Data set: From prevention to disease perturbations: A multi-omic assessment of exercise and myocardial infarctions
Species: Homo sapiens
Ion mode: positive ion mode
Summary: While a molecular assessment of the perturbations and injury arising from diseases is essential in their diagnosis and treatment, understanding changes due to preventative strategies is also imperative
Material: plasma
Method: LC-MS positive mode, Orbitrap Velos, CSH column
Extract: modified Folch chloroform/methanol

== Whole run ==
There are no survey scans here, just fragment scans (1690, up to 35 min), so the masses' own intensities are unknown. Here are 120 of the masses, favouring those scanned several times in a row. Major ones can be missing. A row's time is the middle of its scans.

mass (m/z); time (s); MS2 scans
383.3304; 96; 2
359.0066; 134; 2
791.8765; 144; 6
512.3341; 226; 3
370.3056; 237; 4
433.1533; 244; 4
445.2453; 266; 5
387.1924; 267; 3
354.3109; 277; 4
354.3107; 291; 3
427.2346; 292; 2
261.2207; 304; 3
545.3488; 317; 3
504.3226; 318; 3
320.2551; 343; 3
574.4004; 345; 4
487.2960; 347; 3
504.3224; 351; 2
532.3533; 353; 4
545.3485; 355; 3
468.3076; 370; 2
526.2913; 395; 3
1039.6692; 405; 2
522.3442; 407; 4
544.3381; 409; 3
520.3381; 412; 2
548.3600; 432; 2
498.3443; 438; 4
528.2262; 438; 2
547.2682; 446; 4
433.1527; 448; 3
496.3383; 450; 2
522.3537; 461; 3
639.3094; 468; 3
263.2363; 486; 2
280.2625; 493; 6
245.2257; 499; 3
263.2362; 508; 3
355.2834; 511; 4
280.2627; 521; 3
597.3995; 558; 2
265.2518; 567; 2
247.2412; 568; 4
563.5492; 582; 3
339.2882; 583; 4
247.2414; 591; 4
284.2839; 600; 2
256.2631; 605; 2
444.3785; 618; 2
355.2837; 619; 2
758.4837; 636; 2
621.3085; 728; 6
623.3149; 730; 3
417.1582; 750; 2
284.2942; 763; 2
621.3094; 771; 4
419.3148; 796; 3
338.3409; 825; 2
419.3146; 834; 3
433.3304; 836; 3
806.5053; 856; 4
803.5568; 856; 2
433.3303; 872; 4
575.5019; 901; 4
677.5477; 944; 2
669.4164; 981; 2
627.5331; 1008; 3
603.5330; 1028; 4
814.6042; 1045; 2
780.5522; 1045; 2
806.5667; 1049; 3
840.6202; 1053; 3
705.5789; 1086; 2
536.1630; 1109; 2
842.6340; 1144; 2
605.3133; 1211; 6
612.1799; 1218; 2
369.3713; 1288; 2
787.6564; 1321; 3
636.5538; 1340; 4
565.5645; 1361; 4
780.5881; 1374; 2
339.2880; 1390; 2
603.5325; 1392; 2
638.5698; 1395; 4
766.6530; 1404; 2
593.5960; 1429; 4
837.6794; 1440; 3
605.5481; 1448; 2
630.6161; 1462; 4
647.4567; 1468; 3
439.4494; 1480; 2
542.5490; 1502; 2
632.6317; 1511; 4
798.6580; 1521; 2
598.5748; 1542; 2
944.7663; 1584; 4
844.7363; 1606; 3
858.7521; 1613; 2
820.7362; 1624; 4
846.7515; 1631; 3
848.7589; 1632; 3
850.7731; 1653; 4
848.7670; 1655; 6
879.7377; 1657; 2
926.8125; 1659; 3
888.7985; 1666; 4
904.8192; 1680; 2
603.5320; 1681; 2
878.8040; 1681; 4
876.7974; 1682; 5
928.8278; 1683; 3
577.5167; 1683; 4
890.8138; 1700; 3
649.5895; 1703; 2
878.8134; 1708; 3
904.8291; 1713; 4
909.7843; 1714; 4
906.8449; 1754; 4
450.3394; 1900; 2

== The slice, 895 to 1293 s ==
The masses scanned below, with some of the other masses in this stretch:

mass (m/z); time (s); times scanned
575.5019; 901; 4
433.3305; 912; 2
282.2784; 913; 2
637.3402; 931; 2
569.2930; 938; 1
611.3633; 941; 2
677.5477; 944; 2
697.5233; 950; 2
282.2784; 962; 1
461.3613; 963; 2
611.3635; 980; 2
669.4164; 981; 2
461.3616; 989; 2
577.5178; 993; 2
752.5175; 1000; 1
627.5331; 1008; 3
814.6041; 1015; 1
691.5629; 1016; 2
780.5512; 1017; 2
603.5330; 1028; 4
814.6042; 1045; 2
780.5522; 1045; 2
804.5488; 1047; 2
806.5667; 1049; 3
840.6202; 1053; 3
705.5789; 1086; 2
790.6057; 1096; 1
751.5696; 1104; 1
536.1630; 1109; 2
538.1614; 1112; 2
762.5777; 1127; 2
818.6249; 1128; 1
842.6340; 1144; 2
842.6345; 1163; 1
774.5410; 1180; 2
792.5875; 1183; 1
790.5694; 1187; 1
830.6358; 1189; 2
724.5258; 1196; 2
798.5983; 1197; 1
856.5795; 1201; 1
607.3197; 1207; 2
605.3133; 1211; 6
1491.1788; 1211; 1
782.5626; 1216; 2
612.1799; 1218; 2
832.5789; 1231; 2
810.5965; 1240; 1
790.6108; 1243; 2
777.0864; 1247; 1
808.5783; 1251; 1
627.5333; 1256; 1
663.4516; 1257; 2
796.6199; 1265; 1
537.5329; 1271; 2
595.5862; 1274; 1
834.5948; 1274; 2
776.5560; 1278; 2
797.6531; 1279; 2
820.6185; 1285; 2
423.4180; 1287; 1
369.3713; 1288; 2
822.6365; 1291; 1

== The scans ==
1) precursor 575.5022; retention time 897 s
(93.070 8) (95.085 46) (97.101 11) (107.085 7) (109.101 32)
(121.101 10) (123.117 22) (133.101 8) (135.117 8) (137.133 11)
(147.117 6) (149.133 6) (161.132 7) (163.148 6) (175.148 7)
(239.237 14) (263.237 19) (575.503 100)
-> The ion is C37H67O4+.
Peak assignments:
- 93.070 C7H9+
- 95.085 C7H11+
- 97.101 C7H13+
- 107.085 C8H11+
- 109.101 C8H13+
- 121.101 C9H13+
- 123.117 C9H15+
- 133.101 C10H13+
- 135.117 C10H15+
- 137.133 C10H17+
- 147.117 C11H15+
- 149.133 C11H17+
- 161.132 C12H17+
- 163.148 C12H19+
- 175.148 C13H19+
- 239.237 C16H31O+
- 263.237 C18H31O+
- 575.503 C37H67O4+ (precursor)

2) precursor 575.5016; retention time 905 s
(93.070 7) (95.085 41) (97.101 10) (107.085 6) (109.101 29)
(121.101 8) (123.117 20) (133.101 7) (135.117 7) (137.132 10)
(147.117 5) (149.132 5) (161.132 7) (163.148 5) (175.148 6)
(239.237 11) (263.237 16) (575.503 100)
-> The ion is C37H67O4+.
Peak assignments:
- 93.070 C7H9+
- 95.085 C7H11+
- 97.101 C7H13+
- 107.085 C8H11+
- 109.101 C8H13+
- 121.101 C9H13+
- 123.117 C9H15+
- 133.101 C10H13+
- 135.117 C10H15+
- 137.132 C10H17+
- 147.117 C11H15+
- 149.132 C11H17+
- 161.132 C12H17+
- 163.148 C12H19+
- 175.148 C13H19+
- 239.237 C16H31O+
- 263.237 C18H31O+
- 575.503 C37H67O4+ (precursor)

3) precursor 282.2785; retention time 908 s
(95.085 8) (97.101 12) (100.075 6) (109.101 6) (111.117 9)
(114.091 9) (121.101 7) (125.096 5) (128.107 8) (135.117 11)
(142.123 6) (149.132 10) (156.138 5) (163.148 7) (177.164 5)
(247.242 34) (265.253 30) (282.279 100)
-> [M+H]+ of FA 18:1 amide, C18H35NO; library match, given at the level the spectrum supports. The chain is known only by its carbons and double bonds.
Peak assignments:
- 95.085 C7H11+ (C11H25NO lost)
- 97.101 C7H13+ (C11H23NO lost)
- 100.075 C5H10NO+ (C13H26 lost)
- 109.101 C8H13+ (C10H23NO lost)
- 111.117 C8H15+ (C10H21NO lost)
- 114.091 C6H12NO+ (C12H24 lost)
- 121.101 C9H13+
- 125.096 C8H13O+ (C10H23N lost)
- 128.107 C7H14NO+ (C11H22 lost)
- 135.117 C10H15+
- 142.123 C8H16NO+ (C10H20 lost)
- 149.132 C11H17+
- 156.138 C9H18NO+ (C9H18 lost)
- 247.242 C18H31+ (H2O + NH3 lost)
- 265.253 C18H33O+ (NH3 lost)
- 282.279 C18H36NO+ (precursor)

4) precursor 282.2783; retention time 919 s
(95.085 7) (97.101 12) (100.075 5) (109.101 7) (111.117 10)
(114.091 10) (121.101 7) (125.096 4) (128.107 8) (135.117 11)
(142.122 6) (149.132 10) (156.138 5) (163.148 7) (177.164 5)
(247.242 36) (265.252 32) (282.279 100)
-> C18H35NO, seen as [M+H]+: FA 18:1 amide. The chain is known only by its carbons and double bonds.
Peak assignments:
- 95.085 C7H11+ (C11H25NO lost)
- 97.101 C7H13+ (C11H23NO lost)
- 100.075 C5H10NO+ (C13H26 lost)
- 109.101 C8H13+ (C10H23NO lost)
- 111.117 C8H15+ (C10H21NO lost)
- 114.091 C6H12NO+ (C12H24 lost)
- 121.101 C9H13+
- 125.096 C8H13O+ (C10H23N lost)
- 128.107 C7H14NO+ (C11H22 lost)
- 135.117 C10H15+
- 142.122 C8H16NO+ (C10H20 lost)
- 149.132 C11H17+
- 156.138 C9H18NO+ (C9H18 lost)
- 247.242 C18H31+ (H2O + NH3 lost)
- 265.252 C18H33O+ (NH3 lost)
- 282.279 C18H36NO+ (precursor)

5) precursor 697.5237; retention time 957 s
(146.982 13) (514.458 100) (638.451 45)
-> Lipid SM 32:1;O2 (C37H75N2O6P, [M+Na]+); chains and positions are not fixed.
Peak assignments:
- 146.982 C2H5NaO4P+
- 514.458 C32H61NNaO2+ (C5H14NO4P lost)
- 638.451 C34H66NNaO6P+ (C3H9N lost)

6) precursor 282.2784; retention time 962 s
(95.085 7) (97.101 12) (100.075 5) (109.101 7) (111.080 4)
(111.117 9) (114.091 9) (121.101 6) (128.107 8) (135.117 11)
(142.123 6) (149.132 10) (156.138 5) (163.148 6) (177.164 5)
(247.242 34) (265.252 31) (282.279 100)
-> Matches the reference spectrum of FA 18:1 amide: C18H35NO, ion [M+H]+. Double-bond position and branching are not determined.
Peak assignments:
- 95.085 C7H11+ (C11H25NO lost)
- 97.101 C7H13+ (C11H23NO lost)
- 100.075 C5H10NO+ (C13H26 lost)
- 109.101 C8H13+ (C10H23NO lost)
- 111.080 C7H11O+ (C11H25N lost)
- 111.117 C8H15+ (C10H21NO lost)
- 114.091 C6H12NO+ (C12H24 lost)
- 121.101 C9H13+
- 128.107 C7H14NO+ (C11H22 lost)
- 135.117 C10H15+
- 142.123 C8H16NO+ (C10H20 lost)
- 149.132 C11H17+
- 156.138 C9H18NO+ (C9H18 lost)
- 247.242 C18H31+ (H2O + NH3 lost)
- 265.252 C18H33O+ (NH3 lost)
- 282.279 C18H36NO+ (precursor)

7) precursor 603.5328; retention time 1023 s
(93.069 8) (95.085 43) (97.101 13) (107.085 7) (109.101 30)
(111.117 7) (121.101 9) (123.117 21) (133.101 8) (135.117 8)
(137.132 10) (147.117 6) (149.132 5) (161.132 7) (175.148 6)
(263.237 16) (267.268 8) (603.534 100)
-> Likely formula C39H72O5 ([M+H-H2O]+, ion C39H71O4+). Class: Glycerolipids.
Peak assignments:
- 93.069 C7H9+
- 95.085 C7H11+
- 97.101 C7H13+
- 107.085 C8H11+
- 109.101 C8H13+
- 111.117 C8H15+
- 121.101 C9H13+
- 123.117 C9H15+
- 133.101 C10H13+
- 135.117 C10H15+
- 137.132 C10H17+
- 147.117 C11H15+
- 149.132 C11H17+
- 161.132 C12H17+
- 175.148 C13H19+
- 263.237 C18H31O+
- 267.268 C18H35O+
- 603.534 C39H71O4+ (precursor)

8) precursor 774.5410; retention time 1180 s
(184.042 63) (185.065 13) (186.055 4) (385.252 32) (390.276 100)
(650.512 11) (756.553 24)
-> Tentative composition C45H77NO7P+.
Peak assignments:
- 186.055 C11H8NO2+
- 385.252 C28H33O+
- 390.276 C20H41NO4P+

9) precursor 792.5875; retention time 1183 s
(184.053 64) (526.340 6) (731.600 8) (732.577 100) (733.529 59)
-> Tentative composition C46H83NO7P+.

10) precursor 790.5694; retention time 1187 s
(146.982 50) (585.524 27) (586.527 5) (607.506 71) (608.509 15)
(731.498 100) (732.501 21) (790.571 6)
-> Likely formula C44H82NO7P ([M+Na]+, ion C44H82NNaO7P+).
Peak assignments:
- 146.982 C2H5NaO4P+
- 585.524 C39H69O3+
- 731.498 C41H73NaO7P+ (C3H9N lost)
- 790.571 C44H82NNaO7P+ (precursor)

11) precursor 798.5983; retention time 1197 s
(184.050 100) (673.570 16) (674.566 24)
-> Tentative composition C45H85NO8P+. This scan alone may not settle the call.

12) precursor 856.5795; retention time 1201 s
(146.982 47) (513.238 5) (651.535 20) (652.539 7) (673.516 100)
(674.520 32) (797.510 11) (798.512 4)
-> A weak lead: PC 40:6, C48H84NO8P, [M+Na]+.
Peak assignments:
- 146.982 C2H5NaO4P+
- 513.238 C27H39NaO6P+
- 651.535 C43H71O4+
- 797.510 C45H75NaO8P+ (C3H9N lost)

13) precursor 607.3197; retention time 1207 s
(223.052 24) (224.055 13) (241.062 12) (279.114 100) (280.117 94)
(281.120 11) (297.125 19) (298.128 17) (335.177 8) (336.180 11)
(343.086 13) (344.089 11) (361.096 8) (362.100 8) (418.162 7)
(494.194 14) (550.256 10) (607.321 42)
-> Tentative composition C33H51O6P2+. What was isolated is the M+2 isotope of that ion.

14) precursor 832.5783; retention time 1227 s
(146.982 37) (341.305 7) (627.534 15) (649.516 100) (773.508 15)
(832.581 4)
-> A weak lead: PC 38:4, C46H84NO8P, [M+Na]+.
Peak assignments:
- 146.982 C2H5NaO4P+
- 341.305 C21H41O3+
- 773.508 C43H75NaO8P+ (C3H9N lost)
- 832.581 C46H84NNaO8P+ (precursor)

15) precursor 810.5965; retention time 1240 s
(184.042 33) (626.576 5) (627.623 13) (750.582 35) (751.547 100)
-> Tentative composition C46H85NO8P+.

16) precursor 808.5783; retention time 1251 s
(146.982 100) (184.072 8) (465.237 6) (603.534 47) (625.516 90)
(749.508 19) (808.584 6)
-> Likely formula C44H84NO8P ([M+Na]+, ion C44H84NNaO8P+).
Peak assignments:
- 146.982 C2H5NaO4P+
- 465.237 C23H39NaO6P+
- 603.534 C39H71O4+
- 749.508 C41H75NaO8P+ (C3H9N lost)
- 808.584 C44H84NNaO8P+ (precursor)

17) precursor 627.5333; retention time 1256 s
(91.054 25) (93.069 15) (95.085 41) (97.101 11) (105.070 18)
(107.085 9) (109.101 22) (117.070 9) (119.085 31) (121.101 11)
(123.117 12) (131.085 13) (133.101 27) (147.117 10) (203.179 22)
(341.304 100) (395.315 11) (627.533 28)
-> Tentative composition C41H71O4+.
Peak assignments:
- 91.054 C7H7+
- 93.069 C7H9+
- 95.085 C7H11+
- 97.101 C7H13+
- 105.070 C8H9+
- 107.085 C8H11+
- 109.101 C8H13+
- 117.070 C9H9+
- 119.085 C9H11+
- 121.101 C9H13+
- 123.117 C9H15+
- 131.085 C10H11+
- 133.101 C10H13+
- 147.117 C11H15+
- 203.179 C15H23+
- 341.304 C21H41O3+
- 395.315 C24H43O4+
- 627.533 C41H71O4+ (precursor)

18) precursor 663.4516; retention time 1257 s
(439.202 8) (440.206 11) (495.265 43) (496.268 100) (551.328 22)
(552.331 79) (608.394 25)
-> [M+H]+ of C42H63O4P, probably Tris(2,4-di-tert-butylphenyl)phosphate, CC(C)(C)c1ccc(OP(=O)(Oc2ccc(C(C)(C)C)cc2C(C)(C)C)Oc2ccc(C(C)(C)C)cc2C(C)(C)C)c(C(C)(C)C)c1.

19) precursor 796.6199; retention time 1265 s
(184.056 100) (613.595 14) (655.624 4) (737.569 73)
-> Tentative composition C46H87NO7P+. This scan alone may not settle the call. Some main peaks are unassigned, so the spectrum may be mixed.

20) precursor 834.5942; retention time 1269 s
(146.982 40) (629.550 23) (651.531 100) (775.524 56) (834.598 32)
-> Tentative composition C46H86NNaO8P+.
Peak assignments:
- 146.982 C2H5NaO4P+
- 775.524 C43H77NaO8P+ (C3H9N lost)
- 834.598 C46H86NNaO8P+ (precursor)

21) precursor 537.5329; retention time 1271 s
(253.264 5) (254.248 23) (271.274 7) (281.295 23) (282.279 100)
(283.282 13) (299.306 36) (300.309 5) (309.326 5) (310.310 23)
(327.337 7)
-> Tentatively N-[2-(hexadecanoylamino)ethyl]hexadecanamide, CCCCCCCCCCCCCCCC(=O)NCCNC(=O)CCCCCCCCCCCCCCC or a related isomer (C34H68N2O2, [M+H]+).
Peak assignments:
- 253.264 C16H33N2+
- 254.248 C16H32NO+
- 271.274 C16H35N2O+
- 281.295 C18H37N2+
- 282.279 C18H36NO+
- 299.306 C18H39N2O+
- 309.326 C20H41N2+
- 310.310 C20H40NO+
- 327.337 C20H43N2O+

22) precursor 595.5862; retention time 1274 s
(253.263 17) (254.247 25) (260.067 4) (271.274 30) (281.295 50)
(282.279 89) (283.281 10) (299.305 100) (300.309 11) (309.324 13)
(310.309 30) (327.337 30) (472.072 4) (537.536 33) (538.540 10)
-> Tentative formulas, best first: C36H75N4O2+ 0.23.

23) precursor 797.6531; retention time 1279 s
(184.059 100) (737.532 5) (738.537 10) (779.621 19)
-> The ion is C46H90N2O6P+. This scan alone may not settle the call. Some main peaks are unassigned, so the spectrum may be mixed.

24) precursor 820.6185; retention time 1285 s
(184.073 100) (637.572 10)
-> Lipid: PC O-40:6 (C48H86NO7P, [M+H]+). Sum composition; the individual chains are not resolved.
Peak assignments:
- 184.073 C5H15NO4P+
- 637.572 C47H73+

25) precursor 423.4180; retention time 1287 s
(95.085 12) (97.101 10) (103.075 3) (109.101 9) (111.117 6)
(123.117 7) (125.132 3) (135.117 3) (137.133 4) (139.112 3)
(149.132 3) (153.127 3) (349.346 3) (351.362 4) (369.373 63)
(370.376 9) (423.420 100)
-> Tentative formulas, best first: C28H55O2+ 0.89. If right, neutral C28H54O2, [M+H]+. Assuming C28H55O2+: peaks explained: 369.373 C24H49O2+, 351.362 C24H47O+, 349.346 C24H45O+, 153.127 C10H17O+, 149.132 C11H17+, 139.112 C9H15O+, 137.133 C10H17+, 135.117 C10H15+, 125.132 C9H17+, 123.117 C9H15+, 111.117 C8H15+, 109.101 C8H13+, 103.075 C5H11O2+, 97.101 C7H13+, 95.085 C7H11+.

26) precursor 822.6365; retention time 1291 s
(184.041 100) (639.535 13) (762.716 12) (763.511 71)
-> Tentative composition C48H89NO7P+. This scan alone may not settle the call.

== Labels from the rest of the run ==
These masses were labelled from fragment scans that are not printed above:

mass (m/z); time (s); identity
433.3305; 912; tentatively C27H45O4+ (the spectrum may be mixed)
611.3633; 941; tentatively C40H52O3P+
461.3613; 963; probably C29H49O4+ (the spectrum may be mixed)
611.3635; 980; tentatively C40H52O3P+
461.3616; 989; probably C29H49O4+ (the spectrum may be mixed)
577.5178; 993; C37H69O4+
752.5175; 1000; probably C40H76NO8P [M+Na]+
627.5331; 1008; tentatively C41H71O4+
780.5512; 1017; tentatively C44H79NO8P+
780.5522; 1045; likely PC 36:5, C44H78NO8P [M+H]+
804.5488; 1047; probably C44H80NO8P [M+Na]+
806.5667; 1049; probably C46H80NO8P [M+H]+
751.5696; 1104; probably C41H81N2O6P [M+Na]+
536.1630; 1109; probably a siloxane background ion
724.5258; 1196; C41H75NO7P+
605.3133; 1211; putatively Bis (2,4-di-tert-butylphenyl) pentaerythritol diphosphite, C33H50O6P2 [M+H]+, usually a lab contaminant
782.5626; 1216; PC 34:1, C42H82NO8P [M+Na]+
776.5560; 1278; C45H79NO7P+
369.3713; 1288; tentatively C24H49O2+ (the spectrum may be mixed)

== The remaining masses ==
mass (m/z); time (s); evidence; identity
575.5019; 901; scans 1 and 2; C37H67O4+
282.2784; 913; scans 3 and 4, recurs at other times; putatively FA 18:1 amide, C18H35NO [M+H]+, usually a lab contaminant (perhaps background, or a peak's tail)
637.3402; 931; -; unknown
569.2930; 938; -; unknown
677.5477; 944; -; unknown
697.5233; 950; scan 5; SM 32:1;O2, C37H75N2O6P [M+Na]+
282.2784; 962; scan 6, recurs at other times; putatively FA 18:1 amide, C18H35NO [M+H]+, usually a lab contaminant (perhaps background, or a peak's tail)
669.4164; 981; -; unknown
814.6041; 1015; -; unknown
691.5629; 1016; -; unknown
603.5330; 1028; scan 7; probably C39H72O5 [M+H-H2O]+
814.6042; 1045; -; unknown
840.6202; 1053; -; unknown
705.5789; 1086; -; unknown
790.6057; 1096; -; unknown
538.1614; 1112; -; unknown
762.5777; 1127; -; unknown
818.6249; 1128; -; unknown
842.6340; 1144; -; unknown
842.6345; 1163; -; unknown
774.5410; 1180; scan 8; tentatively C45H77NO7P+
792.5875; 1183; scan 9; tentatively C46H83NO7P+
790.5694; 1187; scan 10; probably C44H82NO7P [M+Na]+
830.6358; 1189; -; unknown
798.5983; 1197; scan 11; tentatively C45H85NO8P+
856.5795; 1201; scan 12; tentatively PC 40:6, C48H84NO8P [M+Na]+
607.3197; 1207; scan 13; perhaps an isotope peak of C33H51O6P2+
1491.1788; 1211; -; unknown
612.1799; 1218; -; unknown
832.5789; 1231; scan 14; tentatively PC 38:4, C46H84NO8P [M+Na]+
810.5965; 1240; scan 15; tentatively C46H85NO8P+
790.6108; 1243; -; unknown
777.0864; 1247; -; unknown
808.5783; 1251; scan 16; probably C44H84NO8P [M+Na]+
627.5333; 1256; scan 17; tentatively C41H71O4+
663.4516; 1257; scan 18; likely Tris(2,4-di-tert-butylphenyl)phosphate, C42H63O4P [M+H]+, usually a lab contaminant
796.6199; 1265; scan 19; tentatively C46H87NO7P+ (the spectrum may be mixed)
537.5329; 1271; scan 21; tentatively N-[2-(hexadecanoylamino)ethyl]hexadecanamide or an isomer, C34H68N2O2 [M+H]+, usually a lab contaminant
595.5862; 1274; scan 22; unknown
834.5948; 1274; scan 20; tentatively C46H86NNaO8P+
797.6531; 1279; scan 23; probably C46H90N2O6P+ (the spectrum may be mixed)
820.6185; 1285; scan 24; PC O-40:6, C48H86NO7P [M+H]+
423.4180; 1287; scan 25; unknown
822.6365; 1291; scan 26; tentatively C48H89NO7P+